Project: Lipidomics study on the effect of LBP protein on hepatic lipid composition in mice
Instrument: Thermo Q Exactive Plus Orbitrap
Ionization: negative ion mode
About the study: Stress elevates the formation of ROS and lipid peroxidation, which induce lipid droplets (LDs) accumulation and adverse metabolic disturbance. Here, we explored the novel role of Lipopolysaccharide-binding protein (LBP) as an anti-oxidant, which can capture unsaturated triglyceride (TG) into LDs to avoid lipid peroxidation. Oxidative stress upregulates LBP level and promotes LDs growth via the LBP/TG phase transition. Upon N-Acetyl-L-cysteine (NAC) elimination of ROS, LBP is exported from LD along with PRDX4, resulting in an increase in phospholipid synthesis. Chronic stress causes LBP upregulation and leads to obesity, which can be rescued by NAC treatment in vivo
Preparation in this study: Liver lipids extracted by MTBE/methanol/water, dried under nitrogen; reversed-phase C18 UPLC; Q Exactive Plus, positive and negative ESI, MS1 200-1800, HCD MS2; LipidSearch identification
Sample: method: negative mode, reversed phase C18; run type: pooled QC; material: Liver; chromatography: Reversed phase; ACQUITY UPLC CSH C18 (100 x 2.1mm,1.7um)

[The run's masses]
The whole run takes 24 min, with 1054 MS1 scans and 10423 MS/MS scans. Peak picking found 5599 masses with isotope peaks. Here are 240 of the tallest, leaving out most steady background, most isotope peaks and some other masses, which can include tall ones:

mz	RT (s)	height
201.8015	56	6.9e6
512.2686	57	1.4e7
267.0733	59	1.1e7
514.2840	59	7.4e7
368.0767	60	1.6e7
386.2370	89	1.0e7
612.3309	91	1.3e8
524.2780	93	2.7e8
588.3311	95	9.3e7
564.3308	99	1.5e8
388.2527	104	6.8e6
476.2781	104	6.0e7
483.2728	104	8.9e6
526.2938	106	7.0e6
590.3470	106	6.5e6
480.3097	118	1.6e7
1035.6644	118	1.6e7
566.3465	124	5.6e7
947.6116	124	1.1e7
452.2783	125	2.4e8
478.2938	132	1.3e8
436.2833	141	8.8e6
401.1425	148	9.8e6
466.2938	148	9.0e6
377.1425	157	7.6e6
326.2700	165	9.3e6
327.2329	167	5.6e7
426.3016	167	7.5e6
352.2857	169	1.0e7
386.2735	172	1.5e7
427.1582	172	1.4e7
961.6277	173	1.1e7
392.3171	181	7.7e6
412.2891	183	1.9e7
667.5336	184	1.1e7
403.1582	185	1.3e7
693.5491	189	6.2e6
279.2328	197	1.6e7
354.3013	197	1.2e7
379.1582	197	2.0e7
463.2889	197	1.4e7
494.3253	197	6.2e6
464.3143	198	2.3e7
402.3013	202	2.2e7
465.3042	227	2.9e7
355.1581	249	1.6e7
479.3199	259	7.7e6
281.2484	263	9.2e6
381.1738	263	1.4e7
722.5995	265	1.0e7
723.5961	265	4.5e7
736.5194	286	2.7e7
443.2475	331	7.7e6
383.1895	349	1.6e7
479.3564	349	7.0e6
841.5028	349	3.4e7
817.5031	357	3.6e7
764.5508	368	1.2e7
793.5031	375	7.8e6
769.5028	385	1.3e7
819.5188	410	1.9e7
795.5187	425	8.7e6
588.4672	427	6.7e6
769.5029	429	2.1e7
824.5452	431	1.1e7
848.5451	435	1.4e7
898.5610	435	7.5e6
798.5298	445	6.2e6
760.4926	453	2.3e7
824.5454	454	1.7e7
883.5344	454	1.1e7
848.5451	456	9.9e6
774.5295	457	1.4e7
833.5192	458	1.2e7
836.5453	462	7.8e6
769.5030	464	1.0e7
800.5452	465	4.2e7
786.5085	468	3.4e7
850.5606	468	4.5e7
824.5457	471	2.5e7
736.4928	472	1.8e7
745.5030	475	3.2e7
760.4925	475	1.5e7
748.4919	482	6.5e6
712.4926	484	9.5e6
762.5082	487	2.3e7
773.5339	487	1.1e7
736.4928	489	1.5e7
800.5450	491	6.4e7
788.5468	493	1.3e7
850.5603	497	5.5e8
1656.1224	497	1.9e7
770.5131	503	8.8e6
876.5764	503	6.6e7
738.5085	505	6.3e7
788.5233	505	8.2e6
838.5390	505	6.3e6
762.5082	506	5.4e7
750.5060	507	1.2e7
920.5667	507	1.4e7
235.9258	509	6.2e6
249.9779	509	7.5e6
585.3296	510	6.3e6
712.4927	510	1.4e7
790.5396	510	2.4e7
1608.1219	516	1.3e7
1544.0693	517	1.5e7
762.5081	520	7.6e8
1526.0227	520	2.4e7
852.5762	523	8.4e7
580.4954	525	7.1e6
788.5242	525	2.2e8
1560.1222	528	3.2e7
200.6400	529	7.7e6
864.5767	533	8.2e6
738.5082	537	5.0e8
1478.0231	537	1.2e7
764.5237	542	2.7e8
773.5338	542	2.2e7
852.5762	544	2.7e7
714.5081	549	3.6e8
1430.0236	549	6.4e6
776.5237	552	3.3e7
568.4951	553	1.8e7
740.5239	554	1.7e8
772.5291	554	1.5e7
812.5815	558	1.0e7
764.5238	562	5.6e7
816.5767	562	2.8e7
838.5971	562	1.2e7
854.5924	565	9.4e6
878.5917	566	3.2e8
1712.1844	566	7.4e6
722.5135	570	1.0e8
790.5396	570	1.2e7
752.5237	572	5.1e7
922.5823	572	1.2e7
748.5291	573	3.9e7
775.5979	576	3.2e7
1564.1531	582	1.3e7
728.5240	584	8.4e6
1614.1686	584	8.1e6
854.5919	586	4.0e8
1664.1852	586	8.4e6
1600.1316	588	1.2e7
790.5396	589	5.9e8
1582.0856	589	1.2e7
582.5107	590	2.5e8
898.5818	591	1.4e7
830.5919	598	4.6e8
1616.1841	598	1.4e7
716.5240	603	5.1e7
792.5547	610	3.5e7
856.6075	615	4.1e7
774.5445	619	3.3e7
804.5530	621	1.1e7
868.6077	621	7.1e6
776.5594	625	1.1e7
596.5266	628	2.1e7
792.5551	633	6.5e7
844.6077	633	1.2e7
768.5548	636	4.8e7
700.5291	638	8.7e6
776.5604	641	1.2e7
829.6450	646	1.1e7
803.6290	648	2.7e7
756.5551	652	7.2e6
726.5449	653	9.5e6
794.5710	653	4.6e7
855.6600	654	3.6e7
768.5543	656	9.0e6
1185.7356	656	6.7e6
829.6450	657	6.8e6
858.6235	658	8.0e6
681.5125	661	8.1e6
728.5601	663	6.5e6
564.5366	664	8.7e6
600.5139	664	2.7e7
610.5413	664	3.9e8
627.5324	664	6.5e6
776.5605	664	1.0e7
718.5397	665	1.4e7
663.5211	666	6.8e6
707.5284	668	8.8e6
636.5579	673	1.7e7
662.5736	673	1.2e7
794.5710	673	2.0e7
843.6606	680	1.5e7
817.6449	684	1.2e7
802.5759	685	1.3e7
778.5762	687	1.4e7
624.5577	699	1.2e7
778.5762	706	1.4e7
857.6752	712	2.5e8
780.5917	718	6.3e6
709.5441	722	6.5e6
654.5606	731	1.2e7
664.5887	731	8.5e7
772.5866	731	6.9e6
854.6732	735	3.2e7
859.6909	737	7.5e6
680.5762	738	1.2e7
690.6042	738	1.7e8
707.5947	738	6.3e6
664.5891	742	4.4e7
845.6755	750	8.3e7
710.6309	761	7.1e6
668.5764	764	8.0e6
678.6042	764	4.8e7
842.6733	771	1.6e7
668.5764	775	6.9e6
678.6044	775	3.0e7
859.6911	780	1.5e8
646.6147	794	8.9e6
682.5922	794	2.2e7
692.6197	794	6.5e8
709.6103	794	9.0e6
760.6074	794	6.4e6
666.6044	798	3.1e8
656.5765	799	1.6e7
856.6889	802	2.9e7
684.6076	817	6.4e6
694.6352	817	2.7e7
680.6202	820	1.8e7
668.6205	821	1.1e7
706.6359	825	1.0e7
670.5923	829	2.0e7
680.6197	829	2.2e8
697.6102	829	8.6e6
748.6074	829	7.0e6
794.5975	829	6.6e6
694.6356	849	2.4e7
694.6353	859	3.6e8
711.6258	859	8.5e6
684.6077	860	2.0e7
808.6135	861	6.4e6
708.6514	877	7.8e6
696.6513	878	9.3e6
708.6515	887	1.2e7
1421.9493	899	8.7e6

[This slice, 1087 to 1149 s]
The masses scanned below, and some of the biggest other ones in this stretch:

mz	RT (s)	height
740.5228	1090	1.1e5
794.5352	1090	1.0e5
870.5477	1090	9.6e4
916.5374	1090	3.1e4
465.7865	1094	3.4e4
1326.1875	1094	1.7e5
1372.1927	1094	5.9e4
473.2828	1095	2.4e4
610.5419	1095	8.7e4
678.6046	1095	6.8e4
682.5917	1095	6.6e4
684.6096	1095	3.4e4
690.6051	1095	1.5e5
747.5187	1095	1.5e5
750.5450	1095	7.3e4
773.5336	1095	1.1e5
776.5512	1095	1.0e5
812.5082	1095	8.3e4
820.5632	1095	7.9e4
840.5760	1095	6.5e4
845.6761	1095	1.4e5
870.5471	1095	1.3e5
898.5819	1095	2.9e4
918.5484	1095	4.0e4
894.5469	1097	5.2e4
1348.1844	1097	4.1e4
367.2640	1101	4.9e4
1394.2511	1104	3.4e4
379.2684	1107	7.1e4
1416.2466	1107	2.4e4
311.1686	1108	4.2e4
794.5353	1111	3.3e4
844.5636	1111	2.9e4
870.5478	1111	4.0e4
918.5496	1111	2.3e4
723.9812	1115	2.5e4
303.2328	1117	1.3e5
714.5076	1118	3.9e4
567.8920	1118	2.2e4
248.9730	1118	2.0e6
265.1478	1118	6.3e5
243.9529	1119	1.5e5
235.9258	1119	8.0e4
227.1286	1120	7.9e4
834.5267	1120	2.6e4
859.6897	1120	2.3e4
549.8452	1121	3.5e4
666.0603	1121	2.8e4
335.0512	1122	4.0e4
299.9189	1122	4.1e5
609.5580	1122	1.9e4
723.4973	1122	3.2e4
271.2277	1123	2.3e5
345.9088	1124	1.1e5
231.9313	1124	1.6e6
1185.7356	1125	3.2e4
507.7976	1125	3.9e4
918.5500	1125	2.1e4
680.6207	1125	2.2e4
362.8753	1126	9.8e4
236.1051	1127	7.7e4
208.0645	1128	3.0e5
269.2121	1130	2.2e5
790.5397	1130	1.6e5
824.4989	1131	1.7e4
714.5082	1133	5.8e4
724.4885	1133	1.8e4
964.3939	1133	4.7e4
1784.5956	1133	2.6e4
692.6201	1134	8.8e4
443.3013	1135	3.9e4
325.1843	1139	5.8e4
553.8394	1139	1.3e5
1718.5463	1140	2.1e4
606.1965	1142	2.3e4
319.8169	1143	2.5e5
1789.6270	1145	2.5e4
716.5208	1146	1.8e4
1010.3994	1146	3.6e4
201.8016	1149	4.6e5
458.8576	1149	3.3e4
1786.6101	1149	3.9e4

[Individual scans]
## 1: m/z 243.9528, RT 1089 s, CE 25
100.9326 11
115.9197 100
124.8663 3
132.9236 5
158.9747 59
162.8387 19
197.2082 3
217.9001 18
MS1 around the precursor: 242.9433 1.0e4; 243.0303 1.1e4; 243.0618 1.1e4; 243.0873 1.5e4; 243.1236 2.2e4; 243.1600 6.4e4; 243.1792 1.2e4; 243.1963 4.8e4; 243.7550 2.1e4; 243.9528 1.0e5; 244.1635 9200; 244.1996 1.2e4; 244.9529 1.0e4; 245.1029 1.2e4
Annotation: Reads as inorganic or metal-containing ion. Confidence 0.80.

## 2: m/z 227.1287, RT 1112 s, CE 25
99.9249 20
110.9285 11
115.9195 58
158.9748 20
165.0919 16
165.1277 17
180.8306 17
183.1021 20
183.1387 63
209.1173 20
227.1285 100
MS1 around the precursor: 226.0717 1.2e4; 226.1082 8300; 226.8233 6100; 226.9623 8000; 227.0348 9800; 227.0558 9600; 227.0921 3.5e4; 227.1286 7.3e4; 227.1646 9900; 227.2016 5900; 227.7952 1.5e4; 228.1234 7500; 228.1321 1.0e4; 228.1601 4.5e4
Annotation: Tentatively the lipid FA 12:2;O2 (C12H20O4, [M-H]-). Confidence 0.54. The spectrum may be mixed.
Assigned peaks: 227.1285 C12H19O4- (precursor); 209.1173 C12H17O3- (H2O lost); 183.1387 C11H19O2- (CO2 lost); 183.1021 C10H15O3- (C2H4O lost); 165.1277 C11H17O- (CH2O3 lost); 165.0919 C10H13O2- (C2H6O2 lost)

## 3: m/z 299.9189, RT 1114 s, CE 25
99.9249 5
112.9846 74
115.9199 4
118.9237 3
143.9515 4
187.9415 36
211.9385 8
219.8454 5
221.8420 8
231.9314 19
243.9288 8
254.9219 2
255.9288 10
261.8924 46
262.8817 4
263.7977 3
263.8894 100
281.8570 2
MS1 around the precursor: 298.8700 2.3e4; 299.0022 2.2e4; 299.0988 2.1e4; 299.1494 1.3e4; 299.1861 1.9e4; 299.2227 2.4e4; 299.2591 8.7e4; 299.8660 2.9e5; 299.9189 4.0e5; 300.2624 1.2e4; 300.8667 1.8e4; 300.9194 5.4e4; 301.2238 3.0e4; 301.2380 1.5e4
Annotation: Reads as inorganic or metal-containing ion. Confidence 0.80.

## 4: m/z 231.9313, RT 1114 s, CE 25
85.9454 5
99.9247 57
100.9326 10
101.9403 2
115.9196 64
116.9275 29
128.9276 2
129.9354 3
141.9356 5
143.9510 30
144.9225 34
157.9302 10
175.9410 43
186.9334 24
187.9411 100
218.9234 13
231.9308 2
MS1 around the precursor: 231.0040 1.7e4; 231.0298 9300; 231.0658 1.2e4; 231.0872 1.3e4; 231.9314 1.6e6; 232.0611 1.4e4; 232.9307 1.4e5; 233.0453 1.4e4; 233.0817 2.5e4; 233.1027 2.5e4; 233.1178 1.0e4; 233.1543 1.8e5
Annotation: Reads as inorganic or metal-containing ion. Confidence 0.80.

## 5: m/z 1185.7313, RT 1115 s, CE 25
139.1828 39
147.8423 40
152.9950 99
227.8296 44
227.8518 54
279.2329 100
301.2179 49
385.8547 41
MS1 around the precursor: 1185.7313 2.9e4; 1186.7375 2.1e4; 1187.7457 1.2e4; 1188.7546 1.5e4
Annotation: Tentative composition C63H111O16P2-. A better scan would help confirm this. Confidence 0.73.
Assigned peaks: 301.2179 C20H29O2-; 279.2329 C18H31O2-; 152.9950 C3H6O5P-
Candidates for C63H112O16P2 [M-H]-, with the chance of each: CCCCCC=CCC=CCCCCCCCC(=O)OCC(O)COP(=O)(O)OCC(O)COP(=O)(O)OCC(COC(=O)CCCCCCCC=CCC=CCCCCC)OC(=O)CCCCCCCC=CCC=CCCCCC: 27%; 1,2,2'-trilinoleoyl-,1'-monolysocardiolipin, CCCCCC=CCC=CCCCCCCCC(=O)OCC(COP(=O)(O)OCC(O)COP(=O)(O)OCC(CO)OC(=O)CCCCCCCC=CCC=CCCCCC)OC(=O)CCCCCCCC=CCC=CCCCCC: 10%; something else: 63%

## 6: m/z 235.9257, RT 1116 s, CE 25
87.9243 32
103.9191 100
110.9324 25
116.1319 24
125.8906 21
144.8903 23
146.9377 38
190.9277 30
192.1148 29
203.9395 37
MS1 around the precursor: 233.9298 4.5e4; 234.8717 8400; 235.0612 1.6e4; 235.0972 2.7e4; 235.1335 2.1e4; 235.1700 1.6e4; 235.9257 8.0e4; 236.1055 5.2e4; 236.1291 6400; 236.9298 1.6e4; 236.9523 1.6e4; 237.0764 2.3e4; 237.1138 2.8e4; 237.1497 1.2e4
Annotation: Reads as inorganic or metal-containing ion. Confidence 0.80.

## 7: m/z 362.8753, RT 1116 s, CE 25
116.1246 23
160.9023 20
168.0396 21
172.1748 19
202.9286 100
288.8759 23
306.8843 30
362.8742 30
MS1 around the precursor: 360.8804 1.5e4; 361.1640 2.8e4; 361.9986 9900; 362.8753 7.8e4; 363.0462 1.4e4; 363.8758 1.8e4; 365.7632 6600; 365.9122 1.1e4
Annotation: Reads as inorganic or metal-containing ion. Confidence 0.65.

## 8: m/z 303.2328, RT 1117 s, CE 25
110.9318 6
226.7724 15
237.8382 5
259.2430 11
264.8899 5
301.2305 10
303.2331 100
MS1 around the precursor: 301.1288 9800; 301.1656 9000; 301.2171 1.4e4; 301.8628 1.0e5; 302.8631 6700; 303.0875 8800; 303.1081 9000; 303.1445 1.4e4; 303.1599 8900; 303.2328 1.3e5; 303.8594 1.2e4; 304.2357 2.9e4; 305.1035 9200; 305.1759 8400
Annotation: The ion is C20H31O2-. A better scan would help confirm this.

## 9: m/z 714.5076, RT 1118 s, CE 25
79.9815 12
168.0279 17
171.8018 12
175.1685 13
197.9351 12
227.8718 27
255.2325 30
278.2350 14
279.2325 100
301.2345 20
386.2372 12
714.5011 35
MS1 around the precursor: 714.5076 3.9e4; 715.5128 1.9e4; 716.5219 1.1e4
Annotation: Ion C39H73NO8P-, likely [M-H]- of C39H74NO8P; structure open. Confidence 0.90.
Assigned peaks: 714.5011 C39H73NO8P- (precursor); 279.2325 C18H31O2-; 255.2325 C16H31O2-

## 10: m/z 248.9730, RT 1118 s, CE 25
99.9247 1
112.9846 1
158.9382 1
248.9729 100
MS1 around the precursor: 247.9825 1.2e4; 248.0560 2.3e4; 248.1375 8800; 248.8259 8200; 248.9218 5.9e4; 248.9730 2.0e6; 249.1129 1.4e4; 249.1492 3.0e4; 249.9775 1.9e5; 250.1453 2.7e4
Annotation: Reads as inorganic or metal-containing ion. A better scan would help confirm this. Confidence 0.78.

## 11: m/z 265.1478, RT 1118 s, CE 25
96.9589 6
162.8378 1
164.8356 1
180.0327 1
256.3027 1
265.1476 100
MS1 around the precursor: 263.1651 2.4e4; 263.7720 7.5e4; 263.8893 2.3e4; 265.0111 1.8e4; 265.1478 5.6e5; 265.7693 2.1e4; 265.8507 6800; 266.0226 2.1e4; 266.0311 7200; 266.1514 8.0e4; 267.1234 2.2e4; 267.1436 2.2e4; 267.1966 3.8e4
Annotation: Tentative composition C12H25O4S-.

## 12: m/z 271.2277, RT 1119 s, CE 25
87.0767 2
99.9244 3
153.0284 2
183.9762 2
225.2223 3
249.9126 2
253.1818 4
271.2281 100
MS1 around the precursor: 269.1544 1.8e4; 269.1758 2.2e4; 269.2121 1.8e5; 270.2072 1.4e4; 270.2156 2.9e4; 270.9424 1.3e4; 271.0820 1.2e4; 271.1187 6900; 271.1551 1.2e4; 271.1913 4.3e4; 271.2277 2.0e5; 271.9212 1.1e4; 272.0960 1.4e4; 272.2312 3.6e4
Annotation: The ion is C16H31O3-. A better scan would help confirm this.

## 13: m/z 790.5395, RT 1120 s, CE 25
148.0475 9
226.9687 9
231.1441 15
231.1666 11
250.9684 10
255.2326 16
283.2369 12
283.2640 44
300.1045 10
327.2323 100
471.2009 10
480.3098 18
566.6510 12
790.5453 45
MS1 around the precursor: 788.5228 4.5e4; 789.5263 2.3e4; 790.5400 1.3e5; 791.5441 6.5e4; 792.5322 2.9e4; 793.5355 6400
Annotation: Ion C45H77NO8P-, likely [M-H]- of C45H78NO8P; structure open. Confidence 0.93.
Assigned peaks: 790.5453 C45H77NO8P- (precursor); 480.3098 C23H47NO7P-; 327.2323 C22H31O2-; 283.2640 C18H35O2-; 255.2326 C16H31O2-

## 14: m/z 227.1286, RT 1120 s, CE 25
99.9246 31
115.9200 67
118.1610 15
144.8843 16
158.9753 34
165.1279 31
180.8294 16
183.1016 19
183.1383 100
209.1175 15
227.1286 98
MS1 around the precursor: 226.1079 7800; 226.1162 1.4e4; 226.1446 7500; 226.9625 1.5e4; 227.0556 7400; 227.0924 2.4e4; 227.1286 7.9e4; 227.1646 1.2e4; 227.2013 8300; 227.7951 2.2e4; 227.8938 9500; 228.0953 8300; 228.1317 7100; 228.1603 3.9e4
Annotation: Tentatively the lipid FA 12:2;O2 (C12H20O4, [M-H]-).

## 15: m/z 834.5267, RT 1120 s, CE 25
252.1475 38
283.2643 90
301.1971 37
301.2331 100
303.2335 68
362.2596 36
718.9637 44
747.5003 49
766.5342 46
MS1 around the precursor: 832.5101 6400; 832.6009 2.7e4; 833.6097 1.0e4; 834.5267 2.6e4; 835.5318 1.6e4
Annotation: Tentative composition C46H77NO10P-. A better scan would help confirm this.

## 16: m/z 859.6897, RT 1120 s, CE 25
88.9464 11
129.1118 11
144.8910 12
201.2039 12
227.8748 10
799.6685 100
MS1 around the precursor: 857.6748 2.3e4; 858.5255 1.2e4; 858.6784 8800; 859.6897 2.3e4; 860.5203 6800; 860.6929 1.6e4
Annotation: Tentatively the lipid SM 42:1;O2 (C47H95N2O6P, [M+HCOO]-). A better scan would help confirm this. Confidence 0.66.
Assigned peaks: 799.6685 C46H92N2O6P- (C2H4O2 lost)

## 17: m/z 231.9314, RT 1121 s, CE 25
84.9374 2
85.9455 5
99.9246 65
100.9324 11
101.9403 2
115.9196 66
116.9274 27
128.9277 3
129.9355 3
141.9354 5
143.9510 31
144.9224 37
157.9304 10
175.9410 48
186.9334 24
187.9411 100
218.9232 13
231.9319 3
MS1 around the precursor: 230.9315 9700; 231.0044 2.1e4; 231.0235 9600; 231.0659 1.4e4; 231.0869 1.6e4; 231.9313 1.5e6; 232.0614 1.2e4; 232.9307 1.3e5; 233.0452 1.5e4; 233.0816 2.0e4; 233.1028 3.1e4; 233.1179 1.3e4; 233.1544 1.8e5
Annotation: Reads as inorganic or metal-containing ion. Confidence 0.80.

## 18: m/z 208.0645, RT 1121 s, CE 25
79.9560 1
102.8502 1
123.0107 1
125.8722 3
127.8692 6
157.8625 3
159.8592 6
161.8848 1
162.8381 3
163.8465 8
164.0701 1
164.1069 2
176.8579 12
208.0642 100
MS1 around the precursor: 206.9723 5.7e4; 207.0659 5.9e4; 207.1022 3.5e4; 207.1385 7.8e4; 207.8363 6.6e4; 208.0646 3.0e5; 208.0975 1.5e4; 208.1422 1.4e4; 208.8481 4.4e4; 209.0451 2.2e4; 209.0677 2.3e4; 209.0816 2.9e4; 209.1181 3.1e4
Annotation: Reads as inorganic or metal-containing ion. Confidence 0.80.

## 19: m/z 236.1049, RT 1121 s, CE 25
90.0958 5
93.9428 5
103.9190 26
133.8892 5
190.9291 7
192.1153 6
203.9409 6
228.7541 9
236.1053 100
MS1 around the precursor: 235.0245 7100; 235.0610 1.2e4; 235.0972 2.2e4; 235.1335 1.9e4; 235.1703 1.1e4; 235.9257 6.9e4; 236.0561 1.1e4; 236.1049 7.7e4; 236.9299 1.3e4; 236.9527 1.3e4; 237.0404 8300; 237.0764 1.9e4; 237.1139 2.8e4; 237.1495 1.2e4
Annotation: Reads as inorganic or metal-containing ion. A better scan would help confirm this. Confidence 0.78. The spectrum may be mixed.

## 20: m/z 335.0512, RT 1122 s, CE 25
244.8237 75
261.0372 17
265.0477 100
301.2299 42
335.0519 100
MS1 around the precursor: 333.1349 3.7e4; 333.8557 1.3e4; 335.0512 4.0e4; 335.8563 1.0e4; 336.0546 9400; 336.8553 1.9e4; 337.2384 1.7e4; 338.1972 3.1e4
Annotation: Bisphenol AF, Oc1ccc(C(c2ccc(O)cc2)(C(F)(F)F)C(F)(F)F)cc1 or a close isomer (C15H10F6O2, [M-H]-).

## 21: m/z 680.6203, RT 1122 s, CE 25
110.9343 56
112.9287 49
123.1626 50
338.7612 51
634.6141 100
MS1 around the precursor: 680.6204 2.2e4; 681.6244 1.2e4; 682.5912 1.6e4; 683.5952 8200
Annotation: The ion is C42H82NO5-. Some main peaks are unassigned, so the spectrum may be mixed.

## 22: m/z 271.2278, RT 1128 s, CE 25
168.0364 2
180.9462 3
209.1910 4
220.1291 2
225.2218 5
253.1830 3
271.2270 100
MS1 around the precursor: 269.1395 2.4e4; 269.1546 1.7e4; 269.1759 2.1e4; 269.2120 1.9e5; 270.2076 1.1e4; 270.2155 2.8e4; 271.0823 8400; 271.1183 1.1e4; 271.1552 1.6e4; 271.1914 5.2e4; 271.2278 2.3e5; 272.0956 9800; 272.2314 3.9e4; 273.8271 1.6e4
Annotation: The ion is C16H31O3-.

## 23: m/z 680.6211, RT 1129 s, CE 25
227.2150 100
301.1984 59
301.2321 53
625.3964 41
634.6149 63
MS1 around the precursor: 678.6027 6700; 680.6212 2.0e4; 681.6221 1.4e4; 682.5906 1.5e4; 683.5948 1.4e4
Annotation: Tentative composition C42H82NO5-. Some main peaks are unassigned, so the spectrum may be mixed.

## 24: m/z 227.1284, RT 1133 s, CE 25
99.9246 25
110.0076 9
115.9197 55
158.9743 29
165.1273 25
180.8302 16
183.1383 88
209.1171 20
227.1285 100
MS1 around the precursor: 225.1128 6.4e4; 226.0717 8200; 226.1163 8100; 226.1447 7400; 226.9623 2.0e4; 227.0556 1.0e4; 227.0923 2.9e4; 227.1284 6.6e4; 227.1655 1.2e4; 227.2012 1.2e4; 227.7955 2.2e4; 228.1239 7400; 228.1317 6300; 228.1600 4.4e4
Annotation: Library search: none. No confident formula. Losses from the precursor: CO2 to 183.1383. The spectrum may be mixed.

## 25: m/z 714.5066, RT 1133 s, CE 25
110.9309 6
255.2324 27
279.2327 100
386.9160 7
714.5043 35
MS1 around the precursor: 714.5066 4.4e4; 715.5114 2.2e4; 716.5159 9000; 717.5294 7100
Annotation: Likely the lipid PE 34:2 (C39H74NO8P, [M-H]-). Confidence 0.72.
Assigned peaks: 714.5043 C39H73NO8P- (precursor); 279.2327 C18H31O2-; 255.2324 C16H31O2-

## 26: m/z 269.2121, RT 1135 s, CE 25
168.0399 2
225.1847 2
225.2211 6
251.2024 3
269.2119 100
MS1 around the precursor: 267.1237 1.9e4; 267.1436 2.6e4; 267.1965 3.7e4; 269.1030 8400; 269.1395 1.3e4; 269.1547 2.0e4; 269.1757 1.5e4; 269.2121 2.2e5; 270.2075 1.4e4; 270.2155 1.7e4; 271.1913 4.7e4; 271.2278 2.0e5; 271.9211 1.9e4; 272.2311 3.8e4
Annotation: The ion is C16H29O3-.

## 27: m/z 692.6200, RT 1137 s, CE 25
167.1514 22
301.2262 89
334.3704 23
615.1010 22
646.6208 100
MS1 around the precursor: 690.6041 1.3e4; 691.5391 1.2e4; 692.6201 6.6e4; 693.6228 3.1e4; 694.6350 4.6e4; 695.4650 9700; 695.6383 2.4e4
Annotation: Tentative composition C43H82NO5-.

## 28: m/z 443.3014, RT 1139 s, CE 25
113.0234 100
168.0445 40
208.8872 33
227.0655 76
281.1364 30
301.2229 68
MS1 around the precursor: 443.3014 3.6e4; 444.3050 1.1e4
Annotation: Tentative composition C24H43O7-. A better scan would help confirm this.

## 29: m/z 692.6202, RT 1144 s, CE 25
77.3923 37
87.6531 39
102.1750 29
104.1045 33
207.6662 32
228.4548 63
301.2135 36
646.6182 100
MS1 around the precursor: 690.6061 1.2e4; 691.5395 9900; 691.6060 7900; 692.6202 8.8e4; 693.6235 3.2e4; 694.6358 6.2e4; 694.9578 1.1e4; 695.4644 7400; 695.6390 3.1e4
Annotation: Tentative composition C43H82NO5-. Some main peaks are unassigned, so the spectrum may be mixed.

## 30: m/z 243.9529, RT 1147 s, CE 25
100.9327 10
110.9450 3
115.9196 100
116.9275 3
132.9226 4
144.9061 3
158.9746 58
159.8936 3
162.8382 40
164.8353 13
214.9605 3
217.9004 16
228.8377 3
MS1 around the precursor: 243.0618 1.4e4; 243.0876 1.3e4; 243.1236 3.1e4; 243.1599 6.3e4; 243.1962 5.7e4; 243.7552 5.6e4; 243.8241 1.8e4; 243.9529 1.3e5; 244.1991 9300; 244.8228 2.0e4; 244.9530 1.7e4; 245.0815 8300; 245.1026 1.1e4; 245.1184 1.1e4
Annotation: Reads as inorganic or metal-containing ion. Confidence 0.80.

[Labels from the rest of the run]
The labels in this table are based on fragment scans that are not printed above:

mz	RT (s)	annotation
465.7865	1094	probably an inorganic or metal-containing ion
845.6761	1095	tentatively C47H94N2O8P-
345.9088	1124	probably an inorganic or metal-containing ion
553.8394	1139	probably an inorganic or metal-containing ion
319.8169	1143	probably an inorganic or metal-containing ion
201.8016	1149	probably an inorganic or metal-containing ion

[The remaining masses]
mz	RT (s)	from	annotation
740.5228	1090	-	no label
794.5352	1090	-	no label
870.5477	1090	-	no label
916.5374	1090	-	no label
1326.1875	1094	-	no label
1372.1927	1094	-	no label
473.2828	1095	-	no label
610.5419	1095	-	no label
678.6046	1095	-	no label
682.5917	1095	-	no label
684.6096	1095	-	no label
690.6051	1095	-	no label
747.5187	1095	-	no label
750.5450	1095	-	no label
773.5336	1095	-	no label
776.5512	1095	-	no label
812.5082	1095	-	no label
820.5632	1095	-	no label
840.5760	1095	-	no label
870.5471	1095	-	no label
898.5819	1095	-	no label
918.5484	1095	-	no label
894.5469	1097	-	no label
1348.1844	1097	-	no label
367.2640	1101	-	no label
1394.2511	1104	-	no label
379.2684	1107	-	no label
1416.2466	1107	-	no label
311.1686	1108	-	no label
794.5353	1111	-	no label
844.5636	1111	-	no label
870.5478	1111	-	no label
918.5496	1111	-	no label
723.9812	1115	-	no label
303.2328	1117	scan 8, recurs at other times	probably C20H31O2- (perhaps background, or a peak's tail)
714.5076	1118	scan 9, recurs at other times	probably C39H74NO8P [M-H]- (perhaps background, or a peak's tail)
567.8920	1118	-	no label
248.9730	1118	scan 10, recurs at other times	probably an inorganic or metal-containing ion (perhaps background, or a peak's tail)
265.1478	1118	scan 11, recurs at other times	tentatively C12H25O4S- (perhaps background, or a peak's tail)
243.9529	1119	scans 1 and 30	probably an inorganic or metal-containing ion
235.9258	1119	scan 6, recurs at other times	probably an inorganic or metal-containing ion (perhaps background, or a peak's tail)
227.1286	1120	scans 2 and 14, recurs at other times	tentatively FA 12:2;O2, C12H20O4 [M-H]- (the spectrum may be mixed) (perhaps background, or a peak's tail)
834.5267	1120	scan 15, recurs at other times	tentatively C46H77NO10P- (perhaps background, or a peak's tail)
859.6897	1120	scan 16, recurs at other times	tentatively SM 42:1;O2, C47H95N2O6P [M+HCOO]- (perhaps background, or a peak's tail)
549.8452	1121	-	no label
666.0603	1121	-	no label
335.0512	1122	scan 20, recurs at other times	likely Bisphenol AF or an isomer, C15H10F6O2 [M-H]-, usually a lab contaminant (perhaps background, or a peak's tail)
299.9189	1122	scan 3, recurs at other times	probably an inorganic or metal-containing ion (perhaps background, or a peak's tail)
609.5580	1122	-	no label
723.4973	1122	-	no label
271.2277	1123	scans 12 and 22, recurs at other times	probably C16H31O3- (perhaps background, or a peak's tail)
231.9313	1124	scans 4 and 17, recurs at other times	probably an inorganic or metal-containing ion (perhaps background, or a peak's tail)
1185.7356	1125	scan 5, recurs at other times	tentatively C63H111O16P2- (perhaps background, or a peak's tail)
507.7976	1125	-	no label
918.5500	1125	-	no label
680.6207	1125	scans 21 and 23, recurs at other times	probably C42H82NO5- (the spectrum may be mixed) (perhaps background, or a peak's tail)
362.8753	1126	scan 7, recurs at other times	probably an inorganic or metal-containing ion (perhaps background, or a peak's tail)
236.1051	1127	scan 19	probably an inorganic or metal-containing ion
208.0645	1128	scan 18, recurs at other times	probably an inorganic or metal-containing ion (perhaps background, or a peak's tail)
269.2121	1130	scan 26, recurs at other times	probably C16H29O3- (perhaps background, or a peak's tail)
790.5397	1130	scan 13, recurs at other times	probably C45H78NO8P [M-H]- (perhaps background, or a peak's tail)
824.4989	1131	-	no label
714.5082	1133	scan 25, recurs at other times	likely PE 34:2, C39H74NO8P [M-H]- (perhaps background, or a peak's tail)
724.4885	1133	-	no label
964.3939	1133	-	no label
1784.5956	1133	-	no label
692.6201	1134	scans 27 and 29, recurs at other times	tentatively C43H82NO5- (perhaps background, or a peak's tail)
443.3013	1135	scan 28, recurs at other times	tentatively C24H43O7- (perhaps background, or a peak's tail)
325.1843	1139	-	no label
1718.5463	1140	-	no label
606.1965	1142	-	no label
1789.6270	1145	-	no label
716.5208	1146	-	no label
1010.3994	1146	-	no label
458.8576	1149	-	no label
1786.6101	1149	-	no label